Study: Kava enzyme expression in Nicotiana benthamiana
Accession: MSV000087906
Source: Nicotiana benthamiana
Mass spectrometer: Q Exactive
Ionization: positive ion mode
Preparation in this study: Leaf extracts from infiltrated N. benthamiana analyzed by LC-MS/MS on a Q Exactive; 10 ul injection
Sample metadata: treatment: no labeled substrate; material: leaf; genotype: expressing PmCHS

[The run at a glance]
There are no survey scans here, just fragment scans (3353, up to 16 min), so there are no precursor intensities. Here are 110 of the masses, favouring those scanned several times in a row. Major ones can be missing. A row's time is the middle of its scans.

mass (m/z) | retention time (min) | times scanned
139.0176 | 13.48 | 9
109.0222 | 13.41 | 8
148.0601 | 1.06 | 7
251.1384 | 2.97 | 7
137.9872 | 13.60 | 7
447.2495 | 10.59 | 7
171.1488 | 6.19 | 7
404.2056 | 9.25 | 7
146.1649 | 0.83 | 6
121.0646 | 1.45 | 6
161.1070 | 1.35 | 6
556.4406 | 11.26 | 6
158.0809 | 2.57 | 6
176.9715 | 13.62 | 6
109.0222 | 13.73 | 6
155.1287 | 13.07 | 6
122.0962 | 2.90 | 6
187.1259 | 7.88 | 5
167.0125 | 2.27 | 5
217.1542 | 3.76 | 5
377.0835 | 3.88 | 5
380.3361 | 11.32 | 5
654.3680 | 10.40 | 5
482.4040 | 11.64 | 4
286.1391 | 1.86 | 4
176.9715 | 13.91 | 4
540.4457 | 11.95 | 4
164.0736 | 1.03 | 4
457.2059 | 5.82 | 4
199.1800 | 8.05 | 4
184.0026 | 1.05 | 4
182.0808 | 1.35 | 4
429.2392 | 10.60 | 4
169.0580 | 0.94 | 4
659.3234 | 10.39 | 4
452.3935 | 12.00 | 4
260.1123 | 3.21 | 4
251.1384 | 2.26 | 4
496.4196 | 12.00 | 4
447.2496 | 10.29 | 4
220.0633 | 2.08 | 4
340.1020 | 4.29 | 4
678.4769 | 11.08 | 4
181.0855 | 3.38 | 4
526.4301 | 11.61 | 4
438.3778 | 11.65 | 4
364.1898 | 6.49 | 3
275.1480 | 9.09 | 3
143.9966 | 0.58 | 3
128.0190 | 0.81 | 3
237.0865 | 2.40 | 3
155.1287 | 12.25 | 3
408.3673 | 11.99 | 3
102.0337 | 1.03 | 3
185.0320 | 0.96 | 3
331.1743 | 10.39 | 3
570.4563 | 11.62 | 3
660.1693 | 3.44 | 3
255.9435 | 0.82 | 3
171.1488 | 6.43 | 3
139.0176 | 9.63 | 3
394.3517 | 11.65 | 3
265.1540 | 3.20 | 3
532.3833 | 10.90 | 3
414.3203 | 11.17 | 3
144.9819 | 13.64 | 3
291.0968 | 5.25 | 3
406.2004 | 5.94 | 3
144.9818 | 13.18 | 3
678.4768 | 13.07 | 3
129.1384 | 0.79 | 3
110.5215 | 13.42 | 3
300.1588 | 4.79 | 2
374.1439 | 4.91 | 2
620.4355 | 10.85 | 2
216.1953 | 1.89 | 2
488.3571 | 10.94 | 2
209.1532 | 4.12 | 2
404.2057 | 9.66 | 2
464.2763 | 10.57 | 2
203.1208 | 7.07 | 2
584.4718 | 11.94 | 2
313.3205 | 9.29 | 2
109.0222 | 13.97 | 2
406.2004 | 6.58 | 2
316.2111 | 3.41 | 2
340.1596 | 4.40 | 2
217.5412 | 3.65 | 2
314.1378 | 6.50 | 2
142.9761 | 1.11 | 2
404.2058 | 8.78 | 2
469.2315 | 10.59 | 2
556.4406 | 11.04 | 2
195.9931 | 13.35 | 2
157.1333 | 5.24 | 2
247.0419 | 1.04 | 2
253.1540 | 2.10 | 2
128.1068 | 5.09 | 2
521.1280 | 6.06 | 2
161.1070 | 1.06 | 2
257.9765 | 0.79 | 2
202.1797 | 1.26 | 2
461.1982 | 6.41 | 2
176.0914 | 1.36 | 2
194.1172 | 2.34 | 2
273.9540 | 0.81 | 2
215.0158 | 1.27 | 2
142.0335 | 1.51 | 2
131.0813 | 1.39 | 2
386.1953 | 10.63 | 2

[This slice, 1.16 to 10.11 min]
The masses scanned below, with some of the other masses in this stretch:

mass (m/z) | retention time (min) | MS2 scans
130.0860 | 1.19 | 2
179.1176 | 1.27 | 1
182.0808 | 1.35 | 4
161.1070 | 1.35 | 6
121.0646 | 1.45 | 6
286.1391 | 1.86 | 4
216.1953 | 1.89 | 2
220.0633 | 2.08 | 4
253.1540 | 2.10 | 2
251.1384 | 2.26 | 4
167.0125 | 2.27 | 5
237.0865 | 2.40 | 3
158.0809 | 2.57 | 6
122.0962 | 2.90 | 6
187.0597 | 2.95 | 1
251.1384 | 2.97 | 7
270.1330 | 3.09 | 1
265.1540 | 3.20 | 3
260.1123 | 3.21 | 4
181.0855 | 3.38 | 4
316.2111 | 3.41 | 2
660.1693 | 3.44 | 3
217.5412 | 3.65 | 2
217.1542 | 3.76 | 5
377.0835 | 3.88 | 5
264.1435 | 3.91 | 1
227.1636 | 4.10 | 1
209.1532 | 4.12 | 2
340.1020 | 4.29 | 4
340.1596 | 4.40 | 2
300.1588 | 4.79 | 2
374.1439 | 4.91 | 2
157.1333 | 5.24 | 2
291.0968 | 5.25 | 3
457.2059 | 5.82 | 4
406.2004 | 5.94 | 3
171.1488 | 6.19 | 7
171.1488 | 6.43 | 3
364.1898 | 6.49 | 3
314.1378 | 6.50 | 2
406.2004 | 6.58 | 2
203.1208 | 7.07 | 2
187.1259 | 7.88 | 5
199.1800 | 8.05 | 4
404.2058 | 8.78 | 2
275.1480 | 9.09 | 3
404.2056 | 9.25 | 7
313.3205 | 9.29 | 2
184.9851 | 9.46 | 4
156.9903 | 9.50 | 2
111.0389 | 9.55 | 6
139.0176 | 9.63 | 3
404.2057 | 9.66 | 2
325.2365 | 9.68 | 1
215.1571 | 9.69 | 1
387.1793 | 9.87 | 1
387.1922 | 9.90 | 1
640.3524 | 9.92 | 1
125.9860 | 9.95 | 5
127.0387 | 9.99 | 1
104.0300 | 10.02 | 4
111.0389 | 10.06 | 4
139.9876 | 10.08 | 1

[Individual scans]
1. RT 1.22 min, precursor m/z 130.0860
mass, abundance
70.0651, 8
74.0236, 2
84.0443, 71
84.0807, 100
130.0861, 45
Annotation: Ion formula C6H12NO2+; adduct and structure open. Class: Carboxylic acids and derivatives.
Peaks: m/z 130.0861 precursor | m/z 84.0807 C5H10N+ | m/z 84.0443 C4H6NO+ | m/z 70.0651 C4H8N+

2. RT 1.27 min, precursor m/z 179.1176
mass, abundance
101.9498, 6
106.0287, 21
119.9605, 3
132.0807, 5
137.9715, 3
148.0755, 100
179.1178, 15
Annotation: Ion formula C10H15N2O+; adduct and structure open. Class: Organooxygen compounds.
Peaks: m/z 179.1178 precursor | m/z 148.0755 C9H10NO+ | m/z 132.0807 C9H10N+ | m/z 106.0287 C6H4NO+

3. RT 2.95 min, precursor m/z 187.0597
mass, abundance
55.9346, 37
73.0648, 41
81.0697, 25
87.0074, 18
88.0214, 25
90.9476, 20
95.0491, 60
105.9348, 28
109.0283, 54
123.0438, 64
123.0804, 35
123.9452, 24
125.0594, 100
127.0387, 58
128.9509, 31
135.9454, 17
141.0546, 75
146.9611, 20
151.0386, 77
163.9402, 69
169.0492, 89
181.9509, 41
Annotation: Likely formula C8H10O5 ([M+H]+, ion C8H11O5+).
Peaks: m/z 169.0492 C8H9O4+ | m/z 151.0386 C8H7O3+ | m/z 141.0546 C7H9O3+ | m/z 127.0387 C6H7O3+ | m/z 125.0594 C7H9O2+ | m/z 123.0438 C7H7O2+ | m/z 109.0283 C6H5O2+ | m/z 95.0491 C6H7O+ | m/z 87.0074 C3H3O3+ | m/z 81.0697 C6H9+ | m/z 73.0648 C4H9O+

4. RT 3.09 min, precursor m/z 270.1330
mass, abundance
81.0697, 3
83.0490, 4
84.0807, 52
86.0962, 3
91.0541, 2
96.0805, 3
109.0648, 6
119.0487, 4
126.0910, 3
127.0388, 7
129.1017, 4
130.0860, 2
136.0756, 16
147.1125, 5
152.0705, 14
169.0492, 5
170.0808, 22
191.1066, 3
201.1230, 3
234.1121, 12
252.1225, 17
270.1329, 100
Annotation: Ion formula C13H20NO5+; adduct and structure open.
Peaks: m/z 270.1329 precursor | m/z 252.1225 C13H18NO4+ | m/z 234.1121 C13H16NO3+ | m/z 191.1066 C12H15O2+ | m/z 170.0808 C8H12NO3+ | m/z 169.0492 C8H9O4+ | m/z 152.0705 C8H10NO2+ | m/z 136.0756 C8H10NO+ | m/z 130.0860 C6H12NO2+ | m/z 127.0388 C6H7O3+ | m/z 126.0910 C7H12NO+ | m/z 119.0487 C8H7O+ | m/z 109.0648 C7H9O+ | m/z 96.0805 C6H10N+ | m/z 91.0541 C7H7+ | m/z 86.0962 C5H12N+ | m/z 84.0807 C5H10N+ | m/z 83.0490 C5H7O+ | m/z 81.0697 C6H9+

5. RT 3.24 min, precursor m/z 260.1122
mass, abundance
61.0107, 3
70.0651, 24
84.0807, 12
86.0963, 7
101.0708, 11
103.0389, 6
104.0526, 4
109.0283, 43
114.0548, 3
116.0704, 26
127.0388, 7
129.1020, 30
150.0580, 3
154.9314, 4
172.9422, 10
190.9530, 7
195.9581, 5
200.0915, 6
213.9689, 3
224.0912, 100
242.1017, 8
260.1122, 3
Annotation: Likely formula C11H17NO6 ([M+H]+, ion C11H18NO6+). Class: Carboxylic acids and derivatives.
Ranked candidates for C11H17NO6 [M+H]+: CC(O)(CC(=O)O)CC(=O)N1CCCC1C(=O)O (in silico), p=19% | none of these, p=81%
Peaks: m/z 260.1122 precursor | m/z 242.1017 C11H16NO5+ | m/z 224.0912 C11H14NO4+ | m/z 200.0915 C9H14NO4+ | m/z 127.0388 C6H7O3+ | m/z 116.0704 C5H10NO2+ | m/z 109.0283 C6H5O2+ | m/z 103.0389 C4H7O3+ | m/z 86.0963 C5H12N+ | m/z 84.0807 C5H10N+ | m/z 70.0651 C4H8N+

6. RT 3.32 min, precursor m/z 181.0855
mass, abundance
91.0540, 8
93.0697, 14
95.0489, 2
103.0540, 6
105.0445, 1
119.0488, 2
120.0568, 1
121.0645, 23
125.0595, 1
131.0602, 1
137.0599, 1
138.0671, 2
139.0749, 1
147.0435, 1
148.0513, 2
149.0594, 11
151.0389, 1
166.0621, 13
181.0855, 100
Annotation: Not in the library, but it fragments like 2,5-Dimethylresorcinol (Cc1cc(O)c(C)c(O)c1) offset by +42.0106 = +C2H2O. 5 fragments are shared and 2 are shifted. So [M+H]+ of C10H12O3. The link is tentative.
Peaks: m/z 181.0855 precursor | m/z 166.0621 C9H10O3+• | m/z 139.0749 C8H11O2+ | m/z 137.0599 C8H9O2+ | m/z 121.0645 C8H9O+ | m/z 119.0488 C8H7O+ | m/z 95.0489 C6H7O+ | m/z 93.0697 C7H9+ | m/z 91.0540 C7H7+

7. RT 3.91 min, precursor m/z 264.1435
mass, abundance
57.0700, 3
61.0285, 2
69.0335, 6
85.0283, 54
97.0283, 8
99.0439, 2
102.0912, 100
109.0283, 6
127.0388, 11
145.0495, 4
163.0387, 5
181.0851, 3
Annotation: Likely formula C11H21NO6 ([M+H]+, ion C11H22NO6+).
Ranked candidates for C11H21NO6 [M+H]+: CC(C)CC=NOC1OC(CO)C(O)C(O)C1O (in silico), p=15% | CC(C)CC(=O)NC1OC(CO)C(O)C(O)C1O, p=3% | none of these, p=82%
Peaks: m/z 127.0388 C6H7O3+ | m/z 109.0283 C6H5O2+ | m/z 102.0912 C5H12NO+ | m/z 97.0283 C5H5O2+ | m/z 85.0283 C4H5O2+ | m/z 69.0335 C4H5O+

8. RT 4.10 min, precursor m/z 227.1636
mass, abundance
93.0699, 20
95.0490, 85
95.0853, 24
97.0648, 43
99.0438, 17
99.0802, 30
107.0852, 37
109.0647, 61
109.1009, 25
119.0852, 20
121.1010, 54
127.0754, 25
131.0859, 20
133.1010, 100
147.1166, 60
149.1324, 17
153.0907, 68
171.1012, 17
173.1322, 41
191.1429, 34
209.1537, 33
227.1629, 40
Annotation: Likely formula C13H22O3 ([M+H]+, ion C13H23O3+).
Peaks: m/z 227.1629 precursor | m/z 209.1537 C13H21O2+ | m/z 191.1429 C13H19O+ | m/z 173.1322 C13H17+ | m/z 171.1012 C9H15O3+ | m/z 153.0907 C9H13O2+ | m/z 149.1324 C11H17+ | m/z 147.1166 C11H15+ | m/z 133.1010 C10H13+ | m/z 131.0859 C10H11+ | m/z 127.0754 C7H11O2+ | m/z 121.1010 C9H13+ | m/z 119.0852 C9H11+ | m/z 109.1009 C8H13+ | m/z 109.0647 C7H9O+ | m/z 107.0852 C8H11+ | m/z 99.0802 C6H11O+ | m/z 99.0438 C5H7O2+ | m/z 97.0648 C6H9O+ | m/z 95.0853 C7H11+ | m/z 95.0490 C6H7O+ | m/z 93.0699 C7H9+

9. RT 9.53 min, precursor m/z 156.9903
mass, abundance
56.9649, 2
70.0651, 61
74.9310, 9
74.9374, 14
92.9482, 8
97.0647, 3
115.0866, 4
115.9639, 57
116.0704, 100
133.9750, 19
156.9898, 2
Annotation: Unknown.

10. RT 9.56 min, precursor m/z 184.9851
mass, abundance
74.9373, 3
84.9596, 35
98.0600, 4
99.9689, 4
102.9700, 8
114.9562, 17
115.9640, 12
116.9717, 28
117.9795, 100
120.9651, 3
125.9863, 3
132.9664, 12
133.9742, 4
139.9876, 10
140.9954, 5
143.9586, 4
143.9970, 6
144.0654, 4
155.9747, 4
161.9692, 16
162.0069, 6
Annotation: Likely inorganic or metal-containing ion.

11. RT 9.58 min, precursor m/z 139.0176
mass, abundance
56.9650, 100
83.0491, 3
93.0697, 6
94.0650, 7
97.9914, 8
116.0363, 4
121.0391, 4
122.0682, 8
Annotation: Probably not a sample metabolite as such: calcium adduct ion, CaC4H7N2O+. This scan alone may not settle the call.

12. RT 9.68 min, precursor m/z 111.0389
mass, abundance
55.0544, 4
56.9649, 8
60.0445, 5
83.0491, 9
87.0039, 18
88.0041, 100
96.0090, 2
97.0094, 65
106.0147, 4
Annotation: Small ions: 60.0445 C2H6NO+.

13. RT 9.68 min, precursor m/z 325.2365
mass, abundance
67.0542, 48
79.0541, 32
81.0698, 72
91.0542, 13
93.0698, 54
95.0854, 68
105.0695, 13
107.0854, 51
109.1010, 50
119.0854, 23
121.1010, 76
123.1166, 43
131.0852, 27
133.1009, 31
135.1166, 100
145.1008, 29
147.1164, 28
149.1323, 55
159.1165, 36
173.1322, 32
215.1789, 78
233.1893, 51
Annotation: Likely the lipid MG 16:3 (C19H32O4, [M+H]+).
Peaks: m/z 233.1893 C16H25O+ | m/z 215.1789 C16H23+ | m/z 173.1322 C13H17+ | m/z 159.1165 C12H15+ | m/z 149.1323 C11H17+ | m/z 147.1164 C11H15+ | m/z 145.1008 C11H13+ | m/z 135.1166 C10H15+ | m/z 133.1009 C10H13+ | m/z 131.0852 C10H11+ | m/z 123.1166 C9H15+ | m/z 121.1010 C9H13+ | m/z 119.0854 C9H11+ | m/z 109.1010 C8H13+ | m/z 107.0854 C8H11+ | m/z 105.0695 C8H9+ | m/z 95.0854 C7H11+ | m/z 93.0698 C7H9+ | m/z 91.0542 C7H7+ | m/z 81.0698 C6H9+ | m/z 79.0541 C6H7+ | m/z 67.0542 C5H7+

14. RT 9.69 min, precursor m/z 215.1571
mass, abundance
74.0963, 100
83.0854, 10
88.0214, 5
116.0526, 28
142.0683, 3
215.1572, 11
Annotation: [M+H]+ of C11H22N2S, probably 3-cyclohexyl-1,1-diethylthiourea, CCN(CC)C(=S)NC1CCCCC1. Class: Thioureas.
Ranked candidates for C11H22N2S [M+H]+: 3-cyclohexyl-1,1-diethylthiourea, CCN(CC)C(=S)NC1CCCCC1, p=77% | none of these, p=23%
Peaks: m/z 215.1572 precursor | m/z 116.0526 C5H10NS+ (*C(=S)N(CC)CC) | m/z 88.0214 C3H6NS+ | m/z 83.0854 C6H11+ (*C1CCCCC1) | m/z 74.0963 C4H12N+ (*N(CC)CC)

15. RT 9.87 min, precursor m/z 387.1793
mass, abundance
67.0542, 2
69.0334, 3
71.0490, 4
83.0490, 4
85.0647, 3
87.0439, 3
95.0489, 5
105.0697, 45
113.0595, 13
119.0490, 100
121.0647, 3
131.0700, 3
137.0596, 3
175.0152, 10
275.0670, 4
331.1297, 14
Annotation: Likely formula C22H26O6 ([M+H]+, ion C22H27O6+).
Ranked candidates for C22H26O6 [M+H]+: Cc1ccc(C2OC3COC(c4ccc(C)cc4)OC3C(C(O)CO)O2)cc1, p=44% | Cc1cccc(C2OC3COC(c4cccc(C)c4)OC3C(C(O)CO)O2)c1, p=5% | Cc1ccccc1C1OC2COC(c3ccccc3C)OC2C(C(O)CO)O1, p=5% | Cc1ccc(C2OCC(C(O)C(O)C3COC(c4ccc(C)cc4)O3)O2)cc1, p=5% | Cc1ccc(C2OCC(C3OC(c4ccc(C)cc4)OC3C(O)CO)O2)cc1, p=4% | none of these, p=37%
Peaks: m/z 119.0490 C8H7O+ | m/z 113.0595 C6H9O2+ | m/z 105.0697 C8H9+ | m/z 95.0489 C6H7O+ | m/z 83.0490 C5H7O+

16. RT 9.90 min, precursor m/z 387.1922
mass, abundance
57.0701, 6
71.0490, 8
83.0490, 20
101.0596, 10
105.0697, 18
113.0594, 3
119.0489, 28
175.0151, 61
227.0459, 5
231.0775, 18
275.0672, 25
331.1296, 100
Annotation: Losses from the precursor: C4H8 to 331.1296. Tentative formulas, best first: C19H32O6P+, score 0.60; C24H28NaO3+, score 0.10. Under C19H32O6P+: assigned product ions: 331.1296 C15H24O6P+, 275.0672 C11H16O6P+, 231.0775 C10H16O4P+, 227.0459 C10H12O4P+, 175.0151 C6H8O4P+, 119.0489 C8H7O+, 105.0697 C8H9+, 101.0596 C5H9O2+, 83.0490 C5H7O+, 71.0490 C4H7O+, 57.0701 C4H9+.

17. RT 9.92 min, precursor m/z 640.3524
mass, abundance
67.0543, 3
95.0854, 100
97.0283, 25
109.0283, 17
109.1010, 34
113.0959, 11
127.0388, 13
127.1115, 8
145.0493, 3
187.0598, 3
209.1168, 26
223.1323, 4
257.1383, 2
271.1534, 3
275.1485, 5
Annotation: [M+NH4]+ of C29H50O14; a weak lead is CCC(C)CCCC(=O)OC1C(OC2(CO)OC(COC(C)=O)C(O)C2O)OC(CO)C(O)C1OC(=O)CCCC(C)C or something close to it. Class: Saccharolipids.
Peaks: m/z 275.1485 C13H23O6+ | m/z 209.1168 C12H17O3+ | m/z 127.1115 C8H15O+ | m/z 127.0388 C6H7O3+ | m/z 113.0959 C7H13O+ | m/z 109.1010 C8H13+ | m/z 109.0283 C6H5O2+ | m/z 97.0283 C5H5O2+ | m/z 95.0854 C7H11+

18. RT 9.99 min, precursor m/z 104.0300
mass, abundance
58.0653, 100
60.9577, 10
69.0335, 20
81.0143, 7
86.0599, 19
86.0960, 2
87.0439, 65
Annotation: No confident match or formula.

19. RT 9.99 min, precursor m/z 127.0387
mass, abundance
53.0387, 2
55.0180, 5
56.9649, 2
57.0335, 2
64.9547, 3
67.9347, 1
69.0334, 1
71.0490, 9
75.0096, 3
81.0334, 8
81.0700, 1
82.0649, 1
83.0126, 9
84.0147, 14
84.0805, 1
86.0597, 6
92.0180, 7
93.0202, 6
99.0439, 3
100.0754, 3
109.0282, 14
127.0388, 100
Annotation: Ion formula C6H7O3+; adduct and structure open.
Peaks: m/z 127.0388 precursor | m/z 109.0282 C6H5O2+ | m/z 99.0439 C5H7O2+ | m/z 83.0126 C4H3O2+ | m/z 81.0334 C5H5O+ | m/z 71.0490 C4H7O+ | m/z 69.0334 C4H5O+ | m/z 57.0335 C3H5O+ | m/z 55.0180 C3H3O+ | m/z 53.0387 C4H5+

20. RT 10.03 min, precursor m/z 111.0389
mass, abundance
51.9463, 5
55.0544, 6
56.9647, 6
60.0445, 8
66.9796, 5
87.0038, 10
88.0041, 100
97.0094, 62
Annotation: Small ions: 60.0445 C2H6NO+.

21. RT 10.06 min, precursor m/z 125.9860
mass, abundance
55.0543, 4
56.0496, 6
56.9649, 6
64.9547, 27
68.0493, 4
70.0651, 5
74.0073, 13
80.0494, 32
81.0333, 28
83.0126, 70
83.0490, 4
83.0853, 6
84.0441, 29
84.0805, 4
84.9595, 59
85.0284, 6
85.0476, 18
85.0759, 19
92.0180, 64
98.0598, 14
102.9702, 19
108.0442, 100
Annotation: No confident match or formula.

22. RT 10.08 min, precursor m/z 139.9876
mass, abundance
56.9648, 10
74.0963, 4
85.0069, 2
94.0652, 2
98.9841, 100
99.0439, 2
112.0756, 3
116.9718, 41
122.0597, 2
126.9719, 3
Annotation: Likely inorganic or metal-containing ion.

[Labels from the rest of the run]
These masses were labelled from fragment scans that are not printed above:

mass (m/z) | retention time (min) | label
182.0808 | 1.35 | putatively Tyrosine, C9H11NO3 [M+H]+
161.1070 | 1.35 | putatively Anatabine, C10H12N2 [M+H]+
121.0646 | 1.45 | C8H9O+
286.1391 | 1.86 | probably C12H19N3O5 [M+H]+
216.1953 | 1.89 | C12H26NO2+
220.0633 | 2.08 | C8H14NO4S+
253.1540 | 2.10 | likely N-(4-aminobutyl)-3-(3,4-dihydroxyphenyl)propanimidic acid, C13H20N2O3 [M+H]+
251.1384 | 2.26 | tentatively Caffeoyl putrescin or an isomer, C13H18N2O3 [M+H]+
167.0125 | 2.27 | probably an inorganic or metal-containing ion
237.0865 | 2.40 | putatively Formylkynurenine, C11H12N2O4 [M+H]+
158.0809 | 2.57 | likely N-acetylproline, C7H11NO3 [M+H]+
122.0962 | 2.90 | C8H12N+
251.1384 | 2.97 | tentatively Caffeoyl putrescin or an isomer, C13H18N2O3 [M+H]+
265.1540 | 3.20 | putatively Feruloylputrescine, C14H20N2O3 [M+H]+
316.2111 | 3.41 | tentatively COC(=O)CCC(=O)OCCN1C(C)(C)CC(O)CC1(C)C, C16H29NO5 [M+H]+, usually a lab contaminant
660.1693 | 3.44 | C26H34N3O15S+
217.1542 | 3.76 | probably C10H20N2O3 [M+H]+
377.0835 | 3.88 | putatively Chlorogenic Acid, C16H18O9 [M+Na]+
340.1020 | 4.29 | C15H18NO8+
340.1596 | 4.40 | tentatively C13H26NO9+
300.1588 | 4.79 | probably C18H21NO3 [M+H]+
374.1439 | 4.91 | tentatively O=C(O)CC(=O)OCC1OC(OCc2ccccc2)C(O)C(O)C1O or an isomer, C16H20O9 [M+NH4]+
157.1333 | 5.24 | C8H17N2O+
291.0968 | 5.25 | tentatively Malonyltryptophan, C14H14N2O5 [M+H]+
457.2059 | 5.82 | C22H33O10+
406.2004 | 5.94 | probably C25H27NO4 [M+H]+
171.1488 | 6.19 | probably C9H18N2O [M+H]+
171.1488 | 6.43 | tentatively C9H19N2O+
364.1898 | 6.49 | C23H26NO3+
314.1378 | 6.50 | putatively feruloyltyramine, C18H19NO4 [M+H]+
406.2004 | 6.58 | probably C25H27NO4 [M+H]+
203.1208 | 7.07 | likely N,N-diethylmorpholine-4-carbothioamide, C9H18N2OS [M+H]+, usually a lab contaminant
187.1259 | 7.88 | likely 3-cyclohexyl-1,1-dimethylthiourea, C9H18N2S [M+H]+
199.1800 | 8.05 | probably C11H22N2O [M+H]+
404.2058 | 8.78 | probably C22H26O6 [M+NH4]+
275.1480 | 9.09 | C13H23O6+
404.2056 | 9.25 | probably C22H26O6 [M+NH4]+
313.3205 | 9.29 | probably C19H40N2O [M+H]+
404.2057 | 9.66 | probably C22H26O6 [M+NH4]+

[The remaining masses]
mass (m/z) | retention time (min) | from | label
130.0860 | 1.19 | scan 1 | C6H12NO2+
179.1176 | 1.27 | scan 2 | C10H15N2O+
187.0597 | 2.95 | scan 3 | probably C8H10O5 [M+H]+
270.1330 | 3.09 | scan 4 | C13H20NO5+
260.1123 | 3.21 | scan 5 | probably C11H17NO6 [M+H]+
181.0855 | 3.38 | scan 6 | probably C10H12O3 [M+H]+
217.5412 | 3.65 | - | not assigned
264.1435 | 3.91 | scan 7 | probably C11H21NO6 [M+H]+
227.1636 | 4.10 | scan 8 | probably C13H22O3 [M+H]+
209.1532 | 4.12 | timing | probably [M+H-H2O]+ of the molecule that gives 227.1636 (C13H22O3)
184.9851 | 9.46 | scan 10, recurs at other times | probably an inorganic or metal-containing ion (perhaps background, or a peak's tail)
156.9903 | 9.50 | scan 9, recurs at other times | not assigned (perhaps background, or a peak's tail)
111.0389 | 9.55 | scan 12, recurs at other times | not assigned (perhaps background, or a peak's tail)
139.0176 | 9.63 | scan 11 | probably a calcium adduct ion
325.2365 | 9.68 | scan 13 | likely MG 16:3, C19H32O4 [M+H]+
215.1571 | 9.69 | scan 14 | likely 3-cyclohexyl-1,1-diethylthiourea, C11H22N2S [M+H]+, usually a lab contaminant
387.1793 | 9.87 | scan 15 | probably C22H26O6 [M+H]+
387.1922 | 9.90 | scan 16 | not assigned
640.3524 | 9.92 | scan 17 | tentatively CCC(C)CCCC(=O)OC1C(OC2(CO)OC(COC(C)=O)C(O)C2O)OC(CO)C(O)C1OC(=O)CCCC(C)C or an isomer, C29H50O14 [M+NH4]+
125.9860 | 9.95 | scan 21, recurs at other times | not assigned (perhaps background, or a peak's tail)
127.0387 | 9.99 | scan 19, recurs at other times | C6H7O3+ (perhaps background, or a peak's tail)
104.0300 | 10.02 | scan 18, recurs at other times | not assigned (perhaps background, or a peak's tail)
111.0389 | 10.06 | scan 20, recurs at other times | not assigned (perhaps background, or a peak's tail)
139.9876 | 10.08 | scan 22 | probably an inorganic or metal-containing ion

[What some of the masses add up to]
- At 4.10 min, 2 masses probably come from one molecule, C13H22O3: 227.1636 [M+H]+ and 209.1532 [M+H-H2O]+.